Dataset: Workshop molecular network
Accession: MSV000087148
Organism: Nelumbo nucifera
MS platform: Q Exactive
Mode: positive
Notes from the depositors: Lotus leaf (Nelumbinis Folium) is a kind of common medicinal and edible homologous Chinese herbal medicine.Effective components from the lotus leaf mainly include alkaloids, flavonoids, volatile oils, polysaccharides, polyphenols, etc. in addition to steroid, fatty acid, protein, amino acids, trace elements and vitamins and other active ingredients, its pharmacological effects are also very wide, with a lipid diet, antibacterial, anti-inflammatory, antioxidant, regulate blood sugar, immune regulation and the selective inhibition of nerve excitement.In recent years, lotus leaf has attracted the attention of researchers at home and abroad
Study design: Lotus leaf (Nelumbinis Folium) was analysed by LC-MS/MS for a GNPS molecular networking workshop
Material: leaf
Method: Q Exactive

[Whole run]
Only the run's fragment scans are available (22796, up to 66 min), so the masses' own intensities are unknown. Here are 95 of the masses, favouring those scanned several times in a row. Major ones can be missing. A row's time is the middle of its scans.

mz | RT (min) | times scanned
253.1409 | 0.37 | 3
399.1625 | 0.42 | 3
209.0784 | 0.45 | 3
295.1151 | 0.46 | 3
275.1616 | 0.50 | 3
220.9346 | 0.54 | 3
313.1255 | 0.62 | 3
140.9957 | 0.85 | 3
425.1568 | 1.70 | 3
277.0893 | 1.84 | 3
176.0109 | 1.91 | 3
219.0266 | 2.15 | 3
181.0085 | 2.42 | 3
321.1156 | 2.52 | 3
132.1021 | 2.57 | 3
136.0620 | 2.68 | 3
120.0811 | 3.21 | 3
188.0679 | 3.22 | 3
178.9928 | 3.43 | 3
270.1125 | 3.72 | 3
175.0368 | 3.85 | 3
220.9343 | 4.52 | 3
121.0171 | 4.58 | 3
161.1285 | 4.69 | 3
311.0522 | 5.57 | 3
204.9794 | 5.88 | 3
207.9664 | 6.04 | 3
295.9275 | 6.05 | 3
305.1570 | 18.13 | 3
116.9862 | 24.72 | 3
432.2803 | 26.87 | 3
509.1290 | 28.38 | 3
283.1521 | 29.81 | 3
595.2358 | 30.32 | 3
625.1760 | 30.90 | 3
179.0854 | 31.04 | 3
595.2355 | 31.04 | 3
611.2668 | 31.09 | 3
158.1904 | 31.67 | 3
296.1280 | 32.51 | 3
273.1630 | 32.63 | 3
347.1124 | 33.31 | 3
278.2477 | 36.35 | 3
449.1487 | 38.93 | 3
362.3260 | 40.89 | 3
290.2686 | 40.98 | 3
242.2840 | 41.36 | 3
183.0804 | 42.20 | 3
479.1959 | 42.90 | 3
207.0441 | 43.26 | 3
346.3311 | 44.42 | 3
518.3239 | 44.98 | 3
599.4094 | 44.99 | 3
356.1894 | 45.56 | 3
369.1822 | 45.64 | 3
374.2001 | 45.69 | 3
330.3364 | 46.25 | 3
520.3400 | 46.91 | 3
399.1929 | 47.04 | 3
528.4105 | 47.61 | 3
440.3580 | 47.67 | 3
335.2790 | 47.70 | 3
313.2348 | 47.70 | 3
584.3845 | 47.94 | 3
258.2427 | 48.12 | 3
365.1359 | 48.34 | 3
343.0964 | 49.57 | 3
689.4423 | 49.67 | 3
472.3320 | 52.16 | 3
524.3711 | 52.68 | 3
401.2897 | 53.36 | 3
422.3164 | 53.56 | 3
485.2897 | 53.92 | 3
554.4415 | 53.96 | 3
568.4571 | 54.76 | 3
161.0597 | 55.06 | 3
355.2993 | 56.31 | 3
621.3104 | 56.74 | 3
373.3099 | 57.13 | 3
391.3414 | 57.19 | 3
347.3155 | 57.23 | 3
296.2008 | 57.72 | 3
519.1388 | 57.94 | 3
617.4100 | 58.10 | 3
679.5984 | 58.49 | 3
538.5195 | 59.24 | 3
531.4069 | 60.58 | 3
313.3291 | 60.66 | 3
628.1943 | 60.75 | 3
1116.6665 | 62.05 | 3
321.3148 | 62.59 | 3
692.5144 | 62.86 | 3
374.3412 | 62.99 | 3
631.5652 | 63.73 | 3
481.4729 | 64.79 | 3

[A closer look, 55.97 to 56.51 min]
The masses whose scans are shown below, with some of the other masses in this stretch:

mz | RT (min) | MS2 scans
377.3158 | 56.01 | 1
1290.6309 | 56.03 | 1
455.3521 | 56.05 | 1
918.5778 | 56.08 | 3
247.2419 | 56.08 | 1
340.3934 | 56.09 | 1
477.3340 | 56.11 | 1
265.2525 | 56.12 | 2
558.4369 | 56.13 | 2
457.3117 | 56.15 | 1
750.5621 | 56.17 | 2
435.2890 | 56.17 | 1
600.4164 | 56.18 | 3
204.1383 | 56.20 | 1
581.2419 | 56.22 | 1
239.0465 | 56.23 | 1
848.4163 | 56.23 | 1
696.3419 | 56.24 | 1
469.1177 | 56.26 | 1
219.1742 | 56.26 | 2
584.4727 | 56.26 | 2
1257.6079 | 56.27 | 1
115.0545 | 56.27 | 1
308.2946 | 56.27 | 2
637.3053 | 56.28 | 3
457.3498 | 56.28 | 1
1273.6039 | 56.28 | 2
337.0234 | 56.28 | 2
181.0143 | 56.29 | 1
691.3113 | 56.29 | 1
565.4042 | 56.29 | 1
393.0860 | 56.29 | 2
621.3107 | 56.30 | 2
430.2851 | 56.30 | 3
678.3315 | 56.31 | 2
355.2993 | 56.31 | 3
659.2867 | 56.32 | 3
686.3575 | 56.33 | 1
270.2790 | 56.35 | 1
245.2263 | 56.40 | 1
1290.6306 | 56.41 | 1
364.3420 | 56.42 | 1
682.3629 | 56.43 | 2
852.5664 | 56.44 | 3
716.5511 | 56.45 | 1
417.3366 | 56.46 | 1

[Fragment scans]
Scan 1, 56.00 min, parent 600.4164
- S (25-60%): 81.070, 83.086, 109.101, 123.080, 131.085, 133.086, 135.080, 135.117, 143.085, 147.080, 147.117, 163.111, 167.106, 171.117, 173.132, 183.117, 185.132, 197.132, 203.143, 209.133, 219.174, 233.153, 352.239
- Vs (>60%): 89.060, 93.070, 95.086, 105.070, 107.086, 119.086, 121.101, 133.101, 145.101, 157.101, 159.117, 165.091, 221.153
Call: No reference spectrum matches. No confident formula. Small ions: 171.117 C13H15+, 163.111 C11H15O+, 159.117 C12H15+, 147.117 C11H15+, 145.101 C11H13+, 143.085 C11H11+, 135.117 C10H15+, 135.080 C9H11O+, 133.101 C10H13+, 133.086 C6H13O3+, 131.085 C10H11+, 123.080 C8H11O+, 121.101 C9H13+, 119.086 C9H11+, 109.101 C8H13+, 107.086 C8H11+, 105.070 C8H9+, 95.086 C7H11+, 93.070 C7H9+, 89.060 C4H9O2+, 83.086 C6H11+, 81.070 C6H9+.

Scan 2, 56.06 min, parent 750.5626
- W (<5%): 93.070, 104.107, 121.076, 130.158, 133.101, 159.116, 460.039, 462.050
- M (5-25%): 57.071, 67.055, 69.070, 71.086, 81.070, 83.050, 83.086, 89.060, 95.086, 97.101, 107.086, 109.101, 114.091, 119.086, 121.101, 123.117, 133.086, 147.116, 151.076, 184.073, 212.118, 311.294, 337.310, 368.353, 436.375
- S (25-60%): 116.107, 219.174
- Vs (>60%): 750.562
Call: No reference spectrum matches. No confident formula. Small ions: 151.076 C9H11O2+, 133.086 C6H13O3+, 123.117 C9H15+, 121.101 C9H13+, 121.076 C7H9N2+, 119.086 C9H11+, 116.107 C6H14NO+, 114.091 C6H12NO+, 109.101 C8H13+, 107.086 C8H11+, 104.107 C5H14NO+, 97.101 C7H13+, 95.086 C7H11+, 93.070 C7H9+, 89.060 C4H9O2+, 83.086 C6H11+, 83.050 C5H7O+, 81.070 C6H9+, 71.086 C5H11+, 69.070 C5H9+, 67.055 C5H7+.

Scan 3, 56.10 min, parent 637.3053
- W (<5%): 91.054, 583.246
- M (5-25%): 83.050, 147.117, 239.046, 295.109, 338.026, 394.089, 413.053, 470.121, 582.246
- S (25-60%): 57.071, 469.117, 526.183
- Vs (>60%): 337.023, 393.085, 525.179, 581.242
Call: Ion formula probably C33H51O8P2+.
Peak assignments:
581.242: C29H43O8P2+ (loss of C4H8)
525.179: C25H35O8P2+
393.085: C15H23O8P2+
295.109: C15H20O4P+
239.046: C11H12O4P+
147.117: C11H15+
91.054: C7H7+
83.050: C5H7O+
57.071: C4H9+
Candidates for C33H50O8P2 [M+H]+, with the chance of each:
CC(C)(C)c1ccc(OP2(=O)OCC3(CO2)COP(=O)(Oc2ccc(C(C)(C)C)cc2C(C)(C)C)OC3)c(C(C)(C)C)c1: 0.34
something else: 0.66

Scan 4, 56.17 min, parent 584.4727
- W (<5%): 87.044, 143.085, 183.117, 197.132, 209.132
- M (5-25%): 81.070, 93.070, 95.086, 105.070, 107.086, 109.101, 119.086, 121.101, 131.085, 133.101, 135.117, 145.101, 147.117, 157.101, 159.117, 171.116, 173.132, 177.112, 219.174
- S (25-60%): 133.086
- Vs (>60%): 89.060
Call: Ion C30H66NO9+, likely [M+NH4]+ of C30H62O9; structure open. This scan alone may not settle the call.
Peak assignments:
219.174: C15H23O+
209.132: C16H17+
197.132: C15H17+
183.117: C14H15+
177.112: C8H17O4+
173.132: C13H17+
171.116: C13H15+
159.117: C12H15+
157.101: C12H13+
147.117: C11H15+
145.101: C11H13+
143.085: C11H11+
135.117: C10H15+
133.101: C10H13+
133.086: C6H13O3+
131.085: C10H11+
121.101: C9H13+
119.086: C9H11+
109.101: C8H13+
107.086: C8H11+
105.070: C8H9+
95.086: C7H11+
93.070: C7H9+
89.060: C4H9O2+
87.044: C4H7O2+
81.070: C6H9+
Candidates for C30H62O9 [M+NH4]+, with the chance of each:
CCCCCCCCCCCCCCOCCOCCOCCOCCOCCOCCOCCOCCO: 0.24
CCCCCCCOCCOCCOCCOCCOCCOCCOCCOCCOCCCCCCC: 0.03
something else: 0.73

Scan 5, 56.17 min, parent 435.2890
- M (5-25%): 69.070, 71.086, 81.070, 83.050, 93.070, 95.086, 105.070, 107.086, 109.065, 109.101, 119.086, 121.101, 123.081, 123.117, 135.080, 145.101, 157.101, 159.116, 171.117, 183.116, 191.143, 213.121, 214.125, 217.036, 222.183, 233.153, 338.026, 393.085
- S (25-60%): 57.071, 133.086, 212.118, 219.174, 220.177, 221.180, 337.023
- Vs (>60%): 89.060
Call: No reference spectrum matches. No confident formula. Small ions: 171.117 C13H15+, 145.101 C11H13+, 135.080 C9H11O+, 133.086 C6H13O3+, 123.117 C9H15+, 123.081 C8H11O+, 121.101 C9H13+, 119.086 C9H11+, 109.101 C8H13+, 109.065 C7H9O+, 107.086 C8H11+, 105.070 C8H9+, 95.086 C7H11+, 93.070 C7H9+, 89.060 C4H9O2+, 83.050 C5H7O+, 81.070 C6H9+, 69.070 C5H9+.

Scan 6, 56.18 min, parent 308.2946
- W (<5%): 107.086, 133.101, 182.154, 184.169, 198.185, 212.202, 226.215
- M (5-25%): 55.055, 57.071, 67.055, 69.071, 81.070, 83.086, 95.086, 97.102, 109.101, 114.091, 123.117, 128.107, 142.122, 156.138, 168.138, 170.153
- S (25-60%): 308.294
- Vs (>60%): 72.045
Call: A weak lead: FA 18:2 amide of dimethylamine, C20H37NO, [M+H]+.
Peak assignments:
308.294: C20H38NO+ (precursor)
212.202: C13H26NO+ (loss of C7H12)
198.185: C12H24NO+
184.169: C11H22NO+
182.154: C11H20NO+
170.153: C10H20NO+
168.138: C10H18NO+
156.138: C9H18NO+
142.122: C8H16NO+
133.101: C10H13+
128.107: C7H14NO+
123.117: C9H15+
114.091: C6H12NO+
109.101: C8H13+
107.086: C8H11+
97.102: C7H13+
95.086: C7H11+
83.086: C6H11+
81.070: C6H9+
72.045: C3H6NO+
69.071: C5H9+
67.055: C5H7+
57.071: C4H9+
55.055: C4H7+

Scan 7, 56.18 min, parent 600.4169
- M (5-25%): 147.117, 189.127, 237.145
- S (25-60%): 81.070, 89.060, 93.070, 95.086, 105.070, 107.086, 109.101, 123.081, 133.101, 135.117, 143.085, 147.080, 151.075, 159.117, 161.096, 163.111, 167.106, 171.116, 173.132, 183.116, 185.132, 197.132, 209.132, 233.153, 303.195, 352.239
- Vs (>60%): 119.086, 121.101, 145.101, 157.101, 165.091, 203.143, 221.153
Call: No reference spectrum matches. No confident formula. Small ions: 173.132 C13H17+, 163.111 C11H15O+, 159.117 C12H15+, 157.101 C12H13+, 147.117 C11H15+, 145.101 C11H13+, 143.085 C11H11+, 135.117 C10H15+, 133.101 C10H13+, 123.081 C8H11O+, 121.101 C9H13+, 119.086 C9H11+, 109.101 C8H13+, 107.086 C8H11+, 105.070 C8H9+, 95.086 C7H11+, 93.070 C7H9+, 89.060 C4H9O2+, 81.070 C6H9+.

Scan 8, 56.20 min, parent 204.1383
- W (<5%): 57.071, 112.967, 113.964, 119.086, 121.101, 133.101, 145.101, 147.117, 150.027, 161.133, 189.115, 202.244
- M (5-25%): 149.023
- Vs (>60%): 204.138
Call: Ion formula probably C13H18NO+.

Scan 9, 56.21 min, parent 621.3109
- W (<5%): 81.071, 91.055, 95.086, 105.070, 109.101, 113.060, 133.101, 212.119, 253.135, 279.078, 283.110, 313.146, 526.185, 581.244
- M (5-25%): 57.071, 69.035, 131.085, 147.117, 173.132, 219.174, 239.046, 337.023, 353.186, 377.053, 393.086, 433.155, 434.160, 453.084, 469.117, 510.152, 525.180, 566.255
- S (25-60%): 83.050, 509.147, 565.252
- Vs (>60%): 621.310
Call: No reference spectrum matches. No confident formula. Small ions: 173.132 C13H17+, 147.117 C11H15+, 133.101 C10H13+, 131.085 C10H11+, 113.060 C6H9O2+, 109.101 C8H13+, 105.070 C8H9+, 95.086 C7H11+, 83.050 C5H7O+.

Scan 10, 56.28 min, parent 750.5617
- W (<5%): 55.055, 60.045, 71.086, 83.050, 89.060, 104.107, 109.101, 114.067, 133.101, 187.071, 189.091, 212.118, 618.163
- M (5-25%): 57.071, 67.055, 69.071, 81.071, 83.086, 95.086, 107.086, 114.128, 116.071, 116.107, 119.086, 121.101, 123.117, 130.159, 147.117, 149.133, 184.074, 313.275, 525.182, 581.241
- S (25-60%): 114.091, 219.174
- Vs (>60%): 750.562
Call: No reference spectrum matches. Candidate ion formulas, none certain: C40H81NO9P+ 0.21. Small ions: 147.117 C11H15+, 133.101 C10H13+, 130.159 C8H20N+, 123.117 C9H15+, 121.101 C9H13+, 119.086 C9H11+, 116.107 C6H14NO+, 116.071 C5H10NO2+, 114.128 C7H16N+, 114.091 C6H12NO+, 109.101 C8H13+, 107.086 C8H11+, 104.107 C5H14NO+, 95.086 C7H11+, 89.060 C4H9O2+, 83.086 C6H11+, 83.050 C5H7O+.

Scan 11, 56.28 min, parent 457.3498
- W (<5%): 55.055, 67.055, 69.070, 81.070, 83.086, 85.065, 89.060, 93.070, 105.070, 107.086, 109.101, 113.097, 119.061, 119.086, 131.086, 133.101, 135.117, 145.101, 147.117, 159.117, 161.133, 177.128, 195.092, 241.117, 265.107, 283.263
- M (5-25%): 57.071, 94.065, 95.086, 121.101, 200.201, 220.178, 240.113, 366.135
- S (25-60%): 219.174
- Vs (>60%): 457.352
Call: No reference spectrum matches. Candidate ion formulas, none certain: C22H45N6O4+ 0.14. Small ions: 161.133 C12H17+, 159.117 C12H15+, 147.117 C11H15+, 145.101 C11H13+, 135.117 C10H15+, 133.101 C10H13+, 121.101 C9H13+, 119.086 C9H11+, 119.061 C7H7N2+, 113.097 C7H13O+, 109.101 C8H13+, 107.086 C8H11+, 105.070 C8H9+, 95.086 C7H11+, 94.065 C6H8N+, 93.070 C7H9+, 89.060 C4H9O2+, 85.065 C5H9O+, 81.070 C6H9+.

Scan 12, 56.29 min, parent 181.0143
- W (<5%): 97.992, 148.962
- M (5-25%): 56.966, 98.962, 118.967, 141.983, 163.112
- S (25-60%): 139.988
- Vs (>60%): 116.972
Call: Reads as inorganic or metal-containing ion.

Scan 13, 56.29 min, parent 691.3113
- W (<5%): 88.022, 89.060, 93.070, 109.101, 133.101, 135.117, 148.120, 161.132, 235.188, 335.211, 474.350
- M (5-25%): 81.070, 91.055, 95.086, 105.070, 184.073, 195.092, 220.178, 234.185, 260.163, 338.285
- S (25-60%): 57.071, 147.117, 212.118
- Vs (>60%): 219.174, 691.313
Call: Ion formula probably C34H54NaO9P2+. This ion alone may not settle the call.
Peak assignments:
691.313: C34H54NaO9P2+ (precursor)
219.174: C15H23O+
161.132: C12H17+
147.117: C11H15+
135.117: C10H15+
133.101: C10H13+
109.101: C8H13+
105.070: C8H9+
95.086: C7H11+
93.070: C7H9+
91.055: C7H7+
81.070: C6H9+
57.071: C4H9+

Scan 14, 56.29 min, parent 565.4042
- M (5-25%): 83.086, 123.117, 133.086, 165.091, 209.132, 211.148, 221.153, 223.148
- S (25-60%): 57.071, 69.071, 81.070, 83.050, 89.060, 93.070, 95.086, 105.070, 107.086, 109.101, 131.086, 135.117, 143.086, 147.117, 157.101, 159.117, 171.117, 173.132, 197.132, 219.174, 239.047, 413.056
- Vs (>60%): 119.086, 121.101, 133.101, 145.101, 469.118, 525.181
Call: Ion C40H53O2+, likely [M+H]+ of C40H52O2; structure open. Class: Prenol lipids.
Peak assignments:
223.148: C17H19+
221.153: C14H21O2+
219.174: C15H23O+
211.148: C16H19+
209.132: C16H17+
197.132: C15H17+
173.132: C13H17+
171.117: C13H15+
165.091: C10H13O2+
159.117: C12H15+
157.101: C12H13+
147.117: C11H15+
145.101: C11H13+
143.086: C11H11+
135.117: C10H15+
133.101: C10H13+
131.086: C10H11+
123.117: C9H15+
121.101: C9H13+
119.086: C9H11+
109.101: C8H13+
107.086: C8H11+
105.070: C8H9+
95.086: C7H11+
93.070: C7H9+
83.086: C6H11+
83.050: C5H7O+
81.070: C6H9+
69.071: C5H9+
57.071: C4H9+

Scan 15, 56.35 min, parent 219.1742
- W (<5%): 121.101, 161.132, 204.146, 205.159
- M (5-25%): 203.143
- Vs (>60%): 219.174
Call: Ion C15H23O+, likely [M+H]+ of C15H22O; structure open.
Peak assignments:
219.174: C15H23O+ (precursor)
205.159: C14H21O+ (loss of CH2)
203.143: C14H19O+ (loss of CH4)
161.132: C12H17+ (loss of C3H6O)
121.101: C9H13+ (loss of C6H10O)
Candidates for C15H22O [M+H]+, with the chance of each:
C=C(C)C1(CCC=C=O)CCC(C)=CC1C: 0.11
2-[1-methyl-2,4-bis(prop-1-en-2-yl)cyclohexyl]ethenone, C=C(C)C1CCC(C)(C=C=O)C(C(=C)C)C1: 0.07
2,2,3,4,5,6,7-heptamethyl-4H-1-benzofuran, CC1=C2OC(C)(C)C(C)=C2C(C)C(C)=C1C: 0.06
1-methyl-4-prop-1-en-2-ylspiro[4.5]dec-8-ene-8-carbaldehyde, C=C(C)C1CCC(C)C12CC=C(C=O)CC2: 0.04
something else: 0.72

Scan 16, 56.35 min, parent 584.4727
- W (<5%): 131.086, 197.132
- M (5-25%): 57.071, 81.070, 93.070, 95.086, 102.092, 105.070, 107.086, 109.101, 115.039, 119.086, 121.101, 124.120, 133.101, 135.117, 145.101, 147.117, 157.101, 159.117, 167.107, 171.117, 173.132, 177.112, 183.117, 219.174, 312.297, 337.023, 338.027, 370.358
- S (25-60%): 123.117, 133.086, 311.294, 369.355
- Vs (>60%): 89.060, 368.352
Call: Ion formula probably C30H66NO9+.
Peak assignments:
311.294: C20H39O2+
219.174: C15H23O+
197.132: C15H17+
183.117: C14H15+
177.112: C8H17O4+
173.132: C13H17+
171.117: C13H15+
167.107: C10H15O2+
159.117: C12H15+
157.101: C12H13+
147.117: C11H15+
145.101: C11H13+
135.117: C10H15+
133.101: C10H13+
133.086: C6H13O3+
131.086: C10H11+
123.117: C9H15+
121.101: C9H13+
119.086: C9H11+
115.039: C5H7O3+
109.101: C8H13+
107.086: C8H11+
105.070: C8H9+
95.086: C7H11+
93.070: C7H9+
89.060: C4H9O2+
81.070: C6H9+
57.071: C4H9+

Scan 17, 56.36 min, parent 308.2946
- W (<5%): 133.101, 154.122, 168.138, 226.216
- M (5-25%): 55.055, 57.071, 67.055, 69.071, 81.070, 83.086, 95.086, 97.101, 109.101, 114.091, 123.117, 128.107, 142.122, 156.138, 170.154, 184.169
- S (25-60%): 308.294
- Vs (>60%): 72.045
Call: A weak lead: FA 18:2 amide of dimethylamine, C20H37NO, [M+H]+.
Peak assignments:
308.294: C20H38NO+ (precursor)
226.216: C14H28NO+ (loss of C6H10)
184.169: C11H22NO+
170.154: C10H20NO+
168.138: C10H18NO+
156.138: C9H18NO+
154.122: C9H16NO+
142.122: C8H16NO+
133.101: C10H13+
128.107: C7H14NO+
123.117: C9H15+
114.091: C6H12NO+
109.101: C8H13+
97.101: C7H13+
95.086: C7H11+
83.086: C6H11+
81.070: C6H9+
72.045: C3H6NO+
69.071: C5H9+
67.055: C5H7+
57.071: C4H9+
55.055: C4H7+

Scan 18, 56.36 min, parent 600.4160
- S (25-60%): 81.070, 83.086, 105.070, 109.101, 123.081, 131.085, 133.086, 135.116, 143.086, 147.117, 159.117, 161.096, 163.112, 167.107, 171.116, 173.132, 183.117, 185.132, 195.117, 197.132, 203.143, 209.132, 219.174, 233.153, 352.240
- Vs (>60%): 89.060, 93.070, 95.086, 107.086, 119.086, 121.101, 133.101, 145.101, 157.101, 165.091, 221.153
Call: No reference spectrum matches. No confident formula. Small ions: 173.132 C13H17+, 163.112 C11H15O+, 161.096 C11H13O+, 159.117 C12H15+, 157.101 C12H13+, 147.117 C11H15+, 145.101 C11H13+, 143.086 C11H11+, 135.116 C10H15+, 133.101 C10H13+, 133.086 C6H13O3+, 131.085 C10H11+, 123.081 C8H11O+, 121.101 C9H13+, 119.086 C9H11+, 109.101 C8H13+, 107.086 C8H11+, 105.070 C8H9+, 95.086 C7H11+, 93.070 C7H9+, 89.060 C4H9O2+, 83.086 C6H11+, 81.070 C6H9+.

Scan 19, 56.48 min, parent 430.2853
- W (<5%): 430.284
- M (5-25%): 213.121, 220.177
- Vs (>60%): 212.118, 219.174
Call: Ion formula probably C28H36N3O+.
Peak assignments:
430.284: C28H36N3O+ (precursor)
219.174: C15H23O+
212.118: C13H14N3+
Candidates for C28H35N3O [M+H]+, with the chance of each:
CC(C)(C)c1cc(CNC(=Nc2ccccc2)Nc2ccccc2)cc(C(C)(C)C)c1O (in silico): 0.13
something else: 0.87

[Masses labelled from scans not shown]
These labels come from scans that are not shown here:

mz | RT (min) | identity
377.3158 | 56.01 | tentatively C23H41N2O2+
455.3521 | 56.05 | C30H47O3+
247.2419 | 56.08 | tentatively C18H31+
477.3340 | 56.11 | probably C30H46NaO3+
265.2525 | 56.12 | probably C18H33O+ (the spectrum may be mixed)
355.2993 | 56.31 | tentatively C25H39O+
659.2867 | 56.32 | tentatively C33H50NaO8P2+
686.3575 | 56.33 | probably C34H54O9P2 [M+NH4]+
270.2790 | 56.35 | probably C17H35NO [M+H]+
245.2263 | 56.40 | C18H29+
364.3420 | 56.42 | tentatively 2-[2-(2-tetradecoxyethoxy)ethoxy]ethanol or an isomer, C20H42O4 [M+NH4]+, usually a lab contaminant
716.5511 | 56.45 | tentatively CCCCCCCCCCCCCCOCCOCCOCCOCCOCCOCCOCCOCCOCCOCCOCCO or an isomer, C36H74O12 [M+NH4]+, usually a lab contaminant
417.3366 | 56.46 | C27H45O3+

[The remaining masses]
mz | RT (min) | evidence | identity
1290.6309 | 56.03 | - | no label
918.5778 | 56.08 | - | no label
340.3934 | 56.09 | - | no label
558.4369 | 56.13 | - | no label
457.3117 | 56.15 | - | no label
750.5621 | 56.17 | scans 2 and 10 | no label
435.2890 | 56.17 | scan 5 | no label
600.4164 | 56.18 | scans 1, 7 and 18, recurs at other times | no label (perhaps background, or a peak's tail)
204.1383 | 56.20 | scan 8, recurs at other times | tentatively C13H18NO+ (perhaps background, or a peak's tail)
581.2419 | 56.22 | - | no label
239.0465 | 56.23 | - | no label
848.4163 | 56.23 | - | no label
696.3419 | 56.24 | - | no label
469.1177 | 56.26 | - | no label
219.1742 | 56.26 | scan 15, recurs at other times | probably C15H22O [M+H]+ (perhaps background, or a peak's tail)
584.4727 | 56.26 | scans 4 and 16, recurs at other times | probably C30H62O9 [M+NH4]+ (perhaps background, or a peak's tail)
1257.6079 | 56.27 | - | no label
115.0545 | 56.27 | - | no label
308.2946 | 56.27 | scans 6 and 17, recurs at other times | tentatively FA 18:2 amide of dimethylamine, C20H37NO [M+H]+ (perhaps background, or a peak's tail)
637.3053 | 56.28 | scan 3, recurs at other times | tentatively C33H51O8P2+ (perhaps background, or a peak's tail)
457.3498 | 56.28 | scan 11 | no label
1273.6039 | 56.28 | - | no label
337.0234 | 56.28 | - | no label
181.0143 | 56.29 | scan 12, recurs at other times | probably an inorganic or metal-containing ion (perhaps background, or a peak's tail)
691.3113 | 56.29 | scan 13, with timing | probably [M+Na]+ of the molecule that gives 686.3575 (C34H54O9P2)
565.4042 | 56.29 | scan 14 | probably C40H52O2 [M+H]+
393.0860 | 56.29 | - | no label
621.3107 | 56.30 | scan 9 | no label
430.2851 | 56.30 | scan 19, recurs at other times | tentatively C28H36N3O+ (perhaps background, or a peak's tail)
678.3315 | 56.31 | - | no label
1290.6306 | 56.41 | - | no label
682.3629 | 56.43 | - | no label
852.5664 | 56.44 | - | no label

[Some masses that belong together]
- At 56.33 min, 2 masses probably come from one molecule, C34H54O9P2: 686.3575 [M+NH4]+ and 691.3113 [M+Na]+.